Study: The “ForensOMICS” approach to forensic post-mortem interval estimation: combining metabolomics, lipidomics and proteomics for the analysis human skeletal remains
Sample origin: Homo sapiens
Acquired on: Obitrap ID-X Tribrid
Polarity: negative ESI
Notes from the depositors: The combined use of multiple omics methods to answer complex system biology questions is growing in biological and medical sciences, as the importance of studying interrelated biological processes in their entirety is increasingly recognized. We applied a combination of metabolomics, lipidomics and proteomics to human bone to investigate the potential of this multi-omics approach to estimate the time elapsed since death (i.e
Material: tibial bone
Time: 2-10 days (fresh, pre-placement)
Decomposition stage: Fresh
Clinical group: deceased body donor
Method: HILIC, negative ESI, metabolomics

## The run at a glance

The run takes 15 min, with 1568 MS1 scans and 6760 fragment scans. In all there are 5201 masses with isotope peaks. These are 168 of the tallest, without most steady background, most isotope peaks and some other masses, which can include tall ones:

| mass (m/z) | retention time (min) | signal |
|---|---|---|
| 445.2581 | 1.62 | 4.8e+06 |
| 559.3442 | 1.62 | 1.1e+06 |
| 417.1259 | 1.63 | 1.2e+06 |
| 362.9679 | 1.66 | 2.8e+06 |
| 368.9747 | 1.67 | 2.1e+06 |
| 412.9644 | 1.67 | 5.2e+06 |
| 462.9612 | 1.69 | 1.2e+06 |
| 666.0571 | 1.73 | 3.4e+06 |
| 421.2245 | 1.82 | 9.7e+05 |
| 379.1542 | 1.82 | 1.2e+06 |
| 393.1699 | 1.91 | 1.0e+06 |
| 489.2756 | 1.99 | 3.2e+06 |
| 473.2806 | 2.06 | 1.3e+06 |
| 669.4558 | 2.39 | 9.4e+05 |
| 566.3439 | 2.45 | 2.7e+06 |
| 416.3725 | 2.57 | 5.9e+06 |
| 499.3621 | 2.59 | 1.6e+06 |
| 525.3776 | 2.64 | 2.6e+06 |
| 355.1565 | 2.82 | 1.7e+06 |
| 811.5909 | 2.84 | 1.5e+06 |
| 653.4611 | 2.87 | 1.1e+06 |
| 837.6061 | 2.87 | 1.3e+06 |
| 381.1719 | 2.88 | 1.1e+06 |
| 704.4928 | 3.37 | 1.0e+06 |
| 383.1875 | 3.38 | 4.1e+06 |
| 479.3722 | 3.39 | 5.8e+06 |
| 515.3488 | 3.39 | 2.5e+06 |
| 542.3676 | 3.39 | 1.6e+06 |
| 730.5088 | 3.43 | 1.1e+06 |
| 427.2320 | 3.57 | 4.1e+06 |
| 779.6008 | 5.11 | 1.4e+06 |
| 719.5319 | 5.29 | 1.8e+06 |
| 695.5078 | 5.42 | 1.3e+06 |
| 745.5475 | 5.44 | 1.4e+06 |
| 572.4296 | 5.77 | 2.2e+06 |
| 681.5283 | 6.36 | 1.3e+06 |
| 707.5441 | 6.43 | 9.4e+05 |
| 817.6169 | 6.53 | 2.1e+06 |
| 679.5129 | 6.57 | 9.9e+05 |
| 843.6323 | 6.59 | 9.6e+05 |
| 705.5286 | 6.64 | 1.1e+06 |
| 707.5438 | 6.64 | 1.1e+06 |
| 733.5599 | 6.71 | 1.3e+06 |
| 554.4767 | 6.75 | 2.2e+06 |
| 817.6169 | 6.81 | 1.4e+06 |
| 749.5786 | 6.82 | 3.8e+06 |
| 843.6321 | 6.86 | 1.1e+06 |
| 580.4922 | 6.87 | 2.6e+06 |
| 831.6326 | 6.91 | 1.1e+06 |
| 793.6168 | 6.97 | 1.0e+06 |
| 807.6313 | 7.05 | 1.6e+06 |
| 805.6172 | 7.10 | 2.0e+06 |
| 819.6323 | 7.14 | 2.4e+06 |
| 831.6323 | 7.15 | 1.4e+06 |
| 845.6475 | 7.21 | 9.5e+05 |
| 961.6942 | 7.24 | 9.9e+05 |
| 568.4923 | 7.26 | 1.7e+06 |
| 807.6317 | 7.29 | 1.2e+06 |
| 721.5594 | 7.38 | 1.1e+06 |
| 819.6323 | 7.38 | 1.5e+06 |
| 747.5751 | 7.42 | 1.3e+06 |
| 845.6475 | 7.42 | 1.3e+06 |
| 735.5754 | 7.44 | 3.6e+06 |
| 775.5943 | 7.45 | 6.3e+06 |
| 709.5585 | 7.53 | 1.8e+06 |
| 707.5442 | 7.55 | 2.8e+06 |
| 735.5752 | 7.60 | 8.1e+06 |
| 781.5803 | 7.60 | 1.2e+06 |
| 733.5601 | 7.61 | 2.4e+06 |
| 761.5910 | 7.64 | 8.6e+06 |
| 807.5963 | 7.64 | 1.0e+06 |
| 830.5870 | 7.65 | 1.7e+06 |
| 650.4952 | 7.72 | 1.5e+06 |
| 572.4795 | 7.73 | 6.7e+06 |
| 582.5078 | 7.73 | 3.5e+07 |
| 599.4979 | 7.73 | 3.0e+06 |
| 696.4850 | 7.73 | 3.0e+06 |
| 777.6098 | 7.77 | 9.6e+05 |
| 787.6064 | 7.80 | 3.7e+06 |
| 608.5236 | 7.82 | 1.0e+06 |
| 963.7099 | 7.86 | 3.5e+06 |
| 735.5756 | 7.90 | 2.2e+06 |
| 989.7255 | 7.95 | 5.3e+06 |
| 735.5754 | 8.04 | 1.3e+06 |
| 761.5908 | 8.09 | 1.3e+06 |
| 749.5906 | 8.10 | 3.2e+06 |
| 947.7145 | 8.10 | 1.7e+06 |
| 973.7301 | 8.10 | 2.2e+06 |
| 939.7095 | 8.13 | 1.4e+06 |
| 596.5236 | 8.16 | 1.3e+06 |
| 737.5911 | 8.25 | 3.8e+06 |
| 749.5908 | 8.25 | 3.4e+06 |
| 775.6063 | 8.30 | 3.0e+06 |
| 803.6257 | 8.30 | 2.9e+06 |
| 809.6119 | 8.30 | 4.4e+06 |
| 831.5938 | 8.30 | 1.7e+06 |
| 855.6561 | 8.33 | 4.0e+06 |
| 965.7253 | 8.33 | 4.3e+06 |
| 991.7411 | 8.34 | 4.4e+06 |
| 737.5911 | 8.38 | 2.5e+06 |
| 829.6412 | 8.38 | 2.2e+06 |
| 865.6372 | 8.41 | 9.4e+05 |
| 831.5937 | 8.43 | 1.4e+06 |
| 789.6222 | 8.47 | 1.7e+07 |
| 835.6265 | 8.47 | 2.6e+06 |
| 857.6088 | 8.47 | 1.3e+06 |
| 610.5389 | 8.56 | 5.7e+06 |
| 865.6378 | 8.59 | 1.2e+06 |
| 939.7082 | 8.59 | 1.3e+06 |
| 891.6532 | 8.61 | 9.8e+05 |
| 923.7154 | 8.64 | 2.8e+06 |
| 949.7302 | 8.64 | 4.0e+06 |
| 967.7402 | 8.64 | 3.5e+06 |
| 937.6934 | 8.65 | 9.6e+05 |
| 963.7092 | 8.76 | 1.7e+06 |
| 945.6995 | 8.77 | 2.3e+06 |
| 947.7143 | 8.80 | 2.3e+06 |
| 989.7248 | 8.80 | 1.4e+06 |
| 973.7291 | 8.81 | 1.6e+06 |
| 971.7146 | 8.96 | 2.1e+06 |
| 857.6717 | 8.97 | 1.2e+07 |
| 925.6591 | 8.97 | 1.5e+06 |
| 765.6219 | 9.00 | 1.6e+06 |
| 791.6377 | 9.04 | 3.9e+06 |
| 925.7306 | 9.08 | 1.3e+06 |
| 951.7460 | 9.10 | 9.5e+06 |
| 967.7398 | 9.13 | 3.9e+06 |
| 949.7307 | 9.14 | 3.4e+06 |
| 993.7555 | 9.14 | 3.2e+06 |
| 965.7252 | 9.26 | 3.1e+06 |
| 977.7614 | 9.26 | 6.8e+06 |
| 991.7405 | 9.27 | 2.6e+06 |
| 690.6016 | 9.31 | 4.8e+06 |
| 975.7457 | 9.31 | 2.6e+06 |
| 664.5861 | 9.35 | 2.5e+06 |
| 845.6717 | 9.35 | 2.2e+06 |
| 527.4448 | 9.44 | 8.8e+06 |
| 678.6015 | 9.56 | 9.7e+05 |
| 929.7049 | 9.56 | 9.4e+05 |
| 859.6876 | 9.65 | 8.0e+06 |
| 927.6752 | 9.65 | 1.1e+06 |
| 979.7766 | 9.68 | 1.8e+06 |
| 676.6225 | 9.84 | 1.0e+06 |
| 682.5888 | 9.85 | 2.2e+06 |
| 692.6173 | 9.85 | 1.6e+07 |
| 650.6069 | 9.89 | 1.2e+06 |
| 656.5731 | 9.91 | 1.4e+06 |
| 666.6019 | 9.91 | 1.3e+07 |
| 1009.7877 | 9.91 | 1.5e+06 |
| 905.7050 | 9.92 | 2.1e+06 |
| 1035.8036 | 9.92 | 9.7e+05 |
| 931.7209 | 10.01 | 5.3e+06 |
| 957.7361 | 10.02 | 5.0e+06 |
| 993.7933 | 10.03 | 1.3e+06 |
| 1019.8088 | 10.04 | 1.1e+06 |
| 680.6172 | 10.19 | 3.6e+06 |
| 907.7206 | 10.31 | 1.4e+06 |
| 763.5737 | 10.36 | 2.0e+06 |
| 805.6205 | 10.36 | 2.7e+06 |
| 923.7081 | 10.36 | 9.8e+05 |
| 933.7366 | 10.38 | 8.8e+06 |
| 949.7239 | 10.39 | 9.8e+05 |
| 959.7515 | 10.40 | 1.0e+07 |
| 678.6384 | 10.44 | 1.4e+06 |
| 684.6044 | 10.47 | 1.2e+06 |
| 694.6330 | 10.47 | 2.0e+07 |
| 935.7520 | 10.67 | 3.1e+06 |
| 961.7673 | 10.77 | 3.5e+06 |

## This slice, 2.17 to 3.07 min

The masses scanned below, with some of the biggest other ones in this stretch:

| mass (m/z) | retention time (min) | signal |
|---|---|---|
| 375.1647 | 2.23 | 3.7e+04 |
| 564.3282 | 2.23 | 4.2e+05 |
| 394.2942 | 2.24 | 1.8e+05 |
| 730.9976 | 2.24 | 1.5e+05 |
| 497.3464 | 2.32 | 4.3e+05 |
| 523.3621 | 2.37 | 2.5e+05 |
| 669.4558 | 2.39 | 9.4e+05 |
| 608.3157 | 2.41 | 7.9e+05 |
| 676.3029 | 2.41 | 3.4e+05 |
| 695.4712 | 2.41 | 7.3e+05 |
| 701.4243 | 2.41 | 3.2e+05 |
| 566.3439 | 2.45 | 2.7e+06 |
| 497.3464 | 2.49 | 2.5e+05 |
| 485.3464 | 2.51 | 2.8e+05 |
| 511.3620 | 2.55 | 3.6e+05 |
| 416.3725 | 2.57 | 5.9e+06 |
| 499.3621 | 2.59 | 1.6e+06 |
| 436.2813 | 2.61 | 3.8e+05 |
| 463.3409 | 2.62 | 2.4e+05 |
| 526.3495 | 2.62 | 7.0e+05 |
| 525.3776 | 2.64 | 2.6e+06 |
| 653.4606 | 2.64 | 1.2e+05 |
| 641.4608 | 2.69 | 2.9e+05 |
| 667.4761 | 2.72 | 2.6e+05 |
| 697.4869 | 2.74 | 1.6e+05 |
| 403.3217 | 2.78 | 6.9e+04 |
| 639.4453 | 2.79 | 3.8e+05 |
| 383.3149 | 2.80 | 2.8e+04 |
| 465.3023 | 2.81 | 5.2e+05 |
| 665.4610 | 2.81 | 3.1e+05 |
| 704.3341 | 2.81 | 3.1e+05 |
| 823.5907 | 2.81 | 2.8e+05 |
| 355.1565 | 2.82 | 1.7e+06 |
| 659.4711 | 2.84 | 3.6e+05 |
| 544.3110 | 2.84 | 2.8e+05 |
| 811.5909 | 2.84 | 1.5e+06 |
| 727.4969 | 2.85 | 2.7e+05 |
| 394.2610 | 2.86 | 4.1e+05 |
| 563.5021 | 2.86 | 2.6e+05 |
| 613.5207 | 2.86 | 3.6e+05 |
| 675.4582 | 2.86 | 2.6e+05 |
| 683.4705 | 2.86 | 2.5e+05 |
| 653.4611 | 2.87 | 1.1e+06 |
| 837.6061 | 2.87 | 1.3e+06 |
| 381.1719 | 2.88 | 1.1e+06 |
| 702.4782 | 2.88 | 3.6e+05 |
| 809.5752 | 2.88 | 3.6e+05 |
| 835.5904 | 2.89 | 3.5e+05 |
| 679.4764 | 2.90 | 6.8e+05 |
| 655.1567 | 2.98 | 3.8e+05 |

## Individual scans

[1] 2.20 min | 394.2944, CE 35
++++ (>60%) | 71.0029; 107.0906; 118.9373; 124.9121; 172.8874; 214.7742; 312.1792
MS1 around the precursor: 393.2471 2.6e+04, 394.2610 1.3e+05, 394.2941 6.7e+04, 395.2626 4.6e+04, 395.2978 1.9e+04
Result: Tentative composition C23H40NO4-. Some main peaks are unassigned, so the spectrum may be mixed. The spectrum may be mixed.

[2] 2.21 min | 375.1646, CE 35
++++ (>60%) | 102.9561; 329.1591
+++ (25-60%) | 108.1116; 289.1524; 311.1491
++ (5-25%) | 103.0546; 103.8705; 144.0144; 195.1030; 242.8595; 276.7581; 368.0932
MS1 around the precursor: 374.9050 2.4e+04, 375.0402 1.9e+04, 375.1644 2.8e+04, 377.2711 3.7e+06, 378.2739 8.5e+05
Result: Tentative composition C17H27O9-. A better scan would help confirm this. Some main peaks are unassigned, so the spectrum may be mixed. The spectrum may be mixed.

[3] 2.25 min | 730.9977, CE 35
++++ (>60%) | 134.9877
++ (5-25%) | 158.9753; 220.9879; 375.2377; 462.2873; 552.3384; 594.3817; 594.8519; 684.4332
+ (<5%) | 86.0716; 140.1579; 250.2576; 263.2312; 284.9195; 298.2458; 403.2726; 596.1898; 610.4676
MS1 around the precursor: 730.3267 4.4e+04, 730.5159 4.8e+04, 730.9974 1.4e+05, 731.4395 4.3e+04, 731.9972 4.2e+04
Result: Candidate ion formulas, none certain: C16H21N4O25P2-, score 0.22. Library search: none. The spectrum may be mixed.

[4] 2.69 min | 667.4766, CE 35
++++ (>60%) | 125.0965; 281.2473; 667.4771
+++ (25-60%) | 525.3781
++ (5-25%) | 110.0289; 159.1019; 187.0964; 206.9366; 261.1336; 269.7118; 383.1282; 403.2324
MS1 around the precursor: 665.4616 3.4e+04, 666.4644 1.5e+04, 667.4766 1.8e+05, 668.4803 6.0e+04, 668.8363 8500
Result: Tentative composition C38H67O9-.
Fragment ions:
667.4771 precursor
525.3781 C30H53O7-
403.2324 C20H35O8-
281.2473 C18H33O2-
261.1336 C12H21O6-
187.0964 C9H15O4-
159.1019 C8H15O3-
125.0965 C8H13O-

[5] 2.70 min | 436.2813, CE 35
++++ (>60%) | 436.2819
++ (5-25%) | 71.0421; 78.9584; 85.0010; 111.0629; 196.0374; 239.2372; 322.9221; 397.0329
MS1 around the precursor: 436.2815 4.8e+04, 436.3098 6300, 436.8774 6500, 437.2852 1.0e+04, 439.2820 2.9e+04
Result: Tentative composition C21H43NO6P-. A better scan would help confirm this.

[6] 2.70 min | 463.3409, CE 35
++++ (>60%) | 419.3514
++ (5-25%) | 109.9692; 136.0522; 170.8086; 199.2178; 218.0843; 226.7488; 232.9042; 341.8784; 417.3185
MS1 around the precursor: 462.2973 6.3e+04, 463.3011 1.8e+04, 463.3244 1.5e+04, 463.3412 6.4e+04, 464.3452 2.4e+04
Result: Tentative composition C28H47O5-.
Fragment ions:
419.3514 C27H47O3- (CO2 lost)
Possible structures for C28H48O5 [M-H]- (probability):
5-Thca, CC(C)CCCC(C)C1CCC2C3C(O)CC4(C(=O)O)CC(O)CCC4(C)C3CC(O)C12C 0.10
CC(CCC(C)C1CCC2C3C(O)CC4CC(O)CCC4(C)C3CC(O)C12C)C(C)C(=O)O 0.03
none of these 0.87

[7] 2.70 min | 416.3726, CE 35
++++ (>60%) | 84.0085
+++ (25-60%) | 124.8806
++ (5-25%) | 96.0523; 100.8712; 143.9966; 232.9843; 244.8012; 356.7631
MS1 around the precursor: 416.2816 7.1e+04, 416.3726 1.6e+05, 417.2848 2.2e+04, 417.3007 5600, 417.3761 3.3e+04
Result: Candidate ion formulas, none certain: C24H50NO4-, score 0.11. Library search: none.

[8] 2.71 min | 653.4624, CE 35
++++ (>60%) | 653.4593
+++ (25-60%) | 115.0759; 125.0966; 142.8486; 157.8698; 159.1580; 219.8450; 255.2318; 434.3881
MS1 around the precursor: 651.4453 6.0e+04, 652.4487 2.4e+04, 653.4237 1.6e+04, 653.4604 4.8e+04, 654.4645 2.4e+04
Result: The ion is C37H65O9-. A better scan would help confirm this.

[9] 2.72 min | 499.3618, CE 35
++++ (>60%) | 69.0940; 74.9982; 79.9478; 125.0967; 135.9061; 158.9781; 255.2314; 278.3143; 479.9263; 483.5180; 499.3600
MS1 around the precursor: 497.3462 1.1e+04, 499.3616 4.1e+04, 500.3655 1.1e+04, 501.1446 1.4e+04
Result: The ion is C28H51O7-. A better scan would help confirm this. Some main peaks are unassigned, so the spectrum may be mixed.

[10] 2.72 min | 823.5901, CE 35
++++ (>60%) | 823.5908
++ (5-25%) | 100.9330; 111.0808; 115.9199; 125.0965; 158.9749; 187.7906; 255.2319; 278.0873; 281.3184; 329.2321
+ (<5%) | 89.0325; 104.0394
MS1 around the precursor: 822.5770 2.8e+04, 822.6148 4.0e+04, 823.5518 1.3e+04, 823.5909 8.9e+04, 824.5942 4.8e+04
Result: Likely formula C47H84O11 ([M-H]-, ion C47H83O11-). A better scan would help confirm this.
Fragment ions:
823.5908 precursor
329.2321 C18H33O5-
281.3184 C20H41-
255.2319 C16H31O2-
125.0965 C8H13O-
111.0808 C7H11O-

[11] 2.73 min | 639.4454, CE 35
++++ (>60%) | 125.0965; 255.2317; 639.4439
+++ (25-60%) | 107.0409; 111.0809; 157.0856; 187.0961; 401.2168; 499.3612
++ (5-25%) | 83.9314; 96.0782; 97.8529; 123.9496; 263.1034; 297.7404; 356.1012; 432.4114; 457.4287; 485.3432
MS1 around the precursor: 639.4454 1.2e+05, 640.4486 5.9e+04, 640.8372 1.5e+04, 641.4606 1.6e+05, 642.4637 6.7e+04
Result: Tentative composition C36H63O9-.
Fragment ions:
639.4439 precursor
499.3612 C28H51O7-
485.3432 C27H49O7-
457.4287 C28H57O4-
401.2168 C20H33O8-
255.2317 C16H31O2-
187.0961 C9H15O4-
157.0856 C8H13O3-
125.0965 C8H13O-
111.0809 C7H11O-

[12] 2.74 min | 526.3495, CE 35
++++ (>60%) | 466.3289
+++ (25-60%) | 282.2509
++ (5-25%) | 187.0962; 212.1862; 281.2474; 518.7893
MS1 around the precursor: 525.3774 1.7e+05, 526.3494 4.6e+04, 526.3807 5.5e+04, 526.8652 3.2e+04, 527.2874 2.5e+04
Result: Likely formula C24H52NO6P ([M+HCOO]-, ion C25H53NO8P-). Likely class: Glycerophospholipids. The spectrum may be mixed.
Fragment ions:
466.3289 C23H49NO6P- (C2H4O2 lost)
281.2474 C18H33O2-
187.0962 C9H15O4-

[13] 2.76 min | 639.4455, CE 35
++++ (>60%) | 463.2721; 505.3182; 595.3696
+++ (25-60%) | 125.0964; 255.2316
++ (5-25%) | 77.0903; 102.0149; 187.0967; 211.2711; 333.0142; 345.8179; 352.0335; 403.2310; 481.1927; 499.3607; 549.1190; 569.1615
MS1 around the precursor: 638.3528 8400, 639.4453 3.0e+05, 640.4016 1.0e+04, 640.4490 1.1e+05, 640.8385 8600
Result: The ion is C36H63O9-. A better scan would help confirm this. Some main peaks are unassigned, so the spectrum may be mixed.

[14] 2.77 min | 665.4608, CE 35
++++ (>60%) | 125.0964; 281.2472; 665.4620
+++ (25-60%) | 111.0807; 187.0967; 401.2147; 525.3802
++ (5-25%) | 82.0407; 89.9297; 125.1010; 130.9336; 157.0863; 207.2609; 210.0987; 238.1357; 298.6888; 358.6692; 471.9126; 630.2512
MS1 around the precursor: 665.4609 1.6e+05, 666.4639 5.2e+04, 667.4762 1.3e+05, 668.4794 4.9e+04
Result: Tentative composition C38H65O9-.
Fragment ions:
665.4620 precursor
525.3802 C30H53O7-
401.2147 C20H33O8-
281.2472 C18H33O2-
187.0967 C9H15O4-
157.0863 C8H13O3-
125.0964 C8H13O-
111.0807 C7H11O-

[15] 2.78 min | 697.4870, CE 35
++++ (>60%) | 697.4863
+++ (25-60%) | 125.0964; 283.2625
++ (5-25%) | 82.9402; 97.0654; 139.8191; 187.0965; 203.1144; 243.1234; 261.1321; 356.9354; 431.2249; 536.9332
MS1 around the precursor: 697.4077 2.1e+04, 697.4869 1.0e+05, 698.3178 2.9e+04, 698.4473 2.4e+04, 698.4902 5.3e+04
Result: Tentative composition C39H69O10-.
Fragment ions:
697.4863 precursor
431.2249 C21H35O9-
283.2625 C18H35O2-
261.1321 C12H21O6-
243.1234 C12H19O5-
187.0965 C9H15O4-
125.0964 C8H13O-
97.0654 C6H9O-

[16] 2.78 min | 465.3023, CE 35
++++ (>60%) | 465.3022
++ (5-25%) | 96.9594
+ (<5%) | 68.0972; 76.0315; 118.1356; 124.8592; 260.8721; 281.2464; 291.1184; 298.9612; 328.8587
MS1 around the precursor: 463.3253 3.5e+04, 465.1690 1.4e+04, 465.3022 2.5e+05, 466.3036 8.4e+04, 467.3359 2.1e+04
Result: Tentative composition C27H45O4S-.
Fragment ions:
465.3022 precursor
281.2464 C18H33O2-
96.9594 HO4S-
Possible structures for C27H46O4S [M-H]- (probability):
cholesterol sulfate, CC(C)CCCC(C)C1CCC2C3CC=C4CC(OS(=O)(=O)O)CCC4(C)C3CCC12C 0.47
none of these 0.53

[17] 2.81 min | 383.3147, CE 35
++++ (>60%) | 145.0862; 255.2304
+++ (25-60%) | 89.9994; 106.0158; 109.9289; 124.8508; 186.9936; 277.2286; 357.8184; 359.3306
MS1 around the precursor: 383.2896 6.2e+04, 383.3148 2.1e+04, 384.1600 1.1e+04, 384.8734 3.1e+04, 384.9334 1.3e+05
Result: Tentative composition C23H43O4-. A better scan would help confirm this. Some main peaks are unassigned, so the spectrum may be mixed. The spectrum may be mixed.

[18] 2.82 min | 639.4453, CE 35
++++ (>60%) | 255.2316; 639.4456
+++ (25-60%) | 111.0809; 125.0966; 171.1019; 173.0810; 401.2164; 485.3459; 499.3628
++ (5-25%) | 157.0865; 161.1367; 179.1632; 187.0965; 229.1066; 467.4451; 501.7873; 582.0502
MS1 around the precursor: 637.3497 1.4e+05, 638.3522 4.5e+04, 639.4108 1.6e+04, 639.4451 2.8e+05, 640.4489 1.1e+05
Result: Tentative composition C36H63O9-.
Fragment ions:
639.4456 precursor
499.3628 C28H51O7-
485.3459 C27H49O7-
467.4451 C30H59O3-
401.2164 C20H33O8-
255.2316 C16H31O2-
229.1066 C11H17O5-
187.0965 C9H15O4-
173.0810 C8H13O4-
171.1019 C9H15O3-
157.0865 C8H13O3-
125.0966 C8H13O-
111.0809 C7H11O-

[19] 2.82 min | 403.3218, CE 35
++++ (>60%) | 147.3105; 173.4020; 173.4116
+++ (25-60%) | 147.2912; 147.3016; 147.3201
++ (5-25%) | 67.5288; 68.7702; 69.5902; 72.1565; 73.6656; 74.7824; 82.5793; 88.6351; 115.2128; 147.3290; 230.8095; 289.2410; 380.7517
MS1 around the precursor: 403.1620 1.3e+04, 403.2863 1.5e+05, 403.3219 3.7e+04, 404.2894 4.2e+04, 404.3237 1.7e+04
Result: Tentative composition C26H43O3-. This ion alone may not settle the call. Some main peaks are unassigned, so the spectrum may be mixed. The spectrum may be mixed.

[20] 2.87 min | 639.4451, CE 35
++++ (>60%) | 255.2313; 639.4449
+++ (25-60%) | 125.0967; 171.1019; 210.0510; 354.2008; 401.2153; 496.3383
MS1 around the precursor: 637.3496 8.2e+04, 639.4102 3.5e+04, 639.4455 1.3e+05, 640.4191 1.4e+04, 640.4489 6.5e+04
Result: Tentative composition C36H63O9-.
Fragment ions:
639.4449 precursor
401.2153 C20H33O8-
255.2313 C16H31O2-
171.1019 C9H15O3-
125.0967 C8H13O-

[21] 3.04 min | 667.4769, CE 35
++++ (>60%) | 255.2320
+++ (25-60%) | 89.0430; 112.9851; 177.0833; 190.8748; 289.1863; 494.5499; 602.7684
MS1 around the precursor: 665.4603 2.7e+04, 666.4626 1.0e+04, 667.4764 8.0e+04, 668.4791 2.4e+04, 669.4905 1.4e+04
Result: Tentative composition C38H67O9-. Some main peaks are unassigned, so the spectrum may be mixed.

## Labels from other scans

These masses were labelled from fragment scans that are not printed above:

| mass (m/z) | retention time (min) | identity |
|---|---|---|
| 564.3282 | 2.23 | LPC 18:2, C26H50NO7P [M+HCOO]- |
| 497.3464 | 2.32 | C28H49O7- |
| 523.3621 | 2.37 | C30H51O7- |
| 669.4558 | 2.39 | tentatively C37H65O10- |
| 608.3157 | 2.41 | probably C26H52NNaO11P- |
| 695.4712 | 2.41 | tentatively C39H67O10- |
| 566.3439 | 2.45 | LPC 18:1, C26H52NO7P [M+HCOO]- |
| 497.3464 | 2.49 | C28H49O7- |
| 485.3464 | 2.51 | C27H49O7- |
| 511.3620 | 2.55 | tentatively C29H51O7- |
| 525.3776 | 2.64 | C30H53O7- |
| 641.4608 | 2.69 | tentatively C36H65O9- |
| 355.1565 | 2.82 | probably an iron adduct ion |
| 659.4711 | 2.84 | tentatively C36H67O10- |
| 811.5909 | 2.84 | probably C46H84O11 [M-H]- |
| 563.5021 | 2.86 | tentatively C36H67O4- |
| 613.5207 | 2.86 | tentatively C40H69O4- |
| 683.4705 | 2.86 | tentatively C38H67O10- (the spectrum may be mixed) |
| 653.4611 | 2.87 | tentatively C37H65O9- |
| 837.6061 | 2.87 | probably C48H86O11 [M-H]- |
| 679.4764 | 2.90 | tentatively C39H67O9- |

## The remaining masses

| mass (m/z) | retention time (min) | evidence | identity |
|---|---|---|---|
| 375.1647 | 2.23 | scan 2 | tentatively C17H27O9- (the spectrum may be mixed) |
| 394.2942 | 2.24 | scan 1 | tentatively C23H40NO4- (the spectrum may be mixed) |
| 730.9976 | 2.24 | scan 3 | no label |
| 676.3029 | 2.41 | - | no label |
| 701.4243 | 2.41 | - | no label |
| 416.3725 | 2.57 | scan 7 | no label |
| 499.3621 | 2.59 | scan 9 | probably C28H51O7- (the spectrum may be mixed) |
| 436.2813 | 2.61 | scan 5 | tentatively C21H43NO6P- |
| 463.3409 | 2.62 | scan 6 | tentatively C28H47O5- |
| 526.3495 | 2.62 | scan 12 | probably C24H52NO6P [M+HCOO]- (the spectrum may be mixed) |
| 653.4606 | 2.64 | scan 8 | probably C37H65O9- |
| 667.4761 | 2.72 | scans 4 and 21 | tentatively C38H67O9- |
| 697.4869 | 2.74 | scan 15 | tentatively C39H69O10- |
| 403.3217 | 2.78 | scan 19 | tentatively C26H43O3- (the spectrum may be mixed) |
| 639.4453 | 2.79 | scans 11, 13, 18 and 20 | tentatively C36H63O9- |
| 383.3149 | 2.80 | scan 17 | tentatively C23H43O4- (the spectrum may be mixed) |
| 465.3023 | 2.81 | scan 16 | tentatively C27H45O4S- |
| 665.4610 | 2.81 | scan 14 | tentatively C38H65O9- |
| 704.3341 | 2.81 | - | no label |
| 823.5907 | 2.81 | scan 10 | probably C47H84O11 [M-H]- |
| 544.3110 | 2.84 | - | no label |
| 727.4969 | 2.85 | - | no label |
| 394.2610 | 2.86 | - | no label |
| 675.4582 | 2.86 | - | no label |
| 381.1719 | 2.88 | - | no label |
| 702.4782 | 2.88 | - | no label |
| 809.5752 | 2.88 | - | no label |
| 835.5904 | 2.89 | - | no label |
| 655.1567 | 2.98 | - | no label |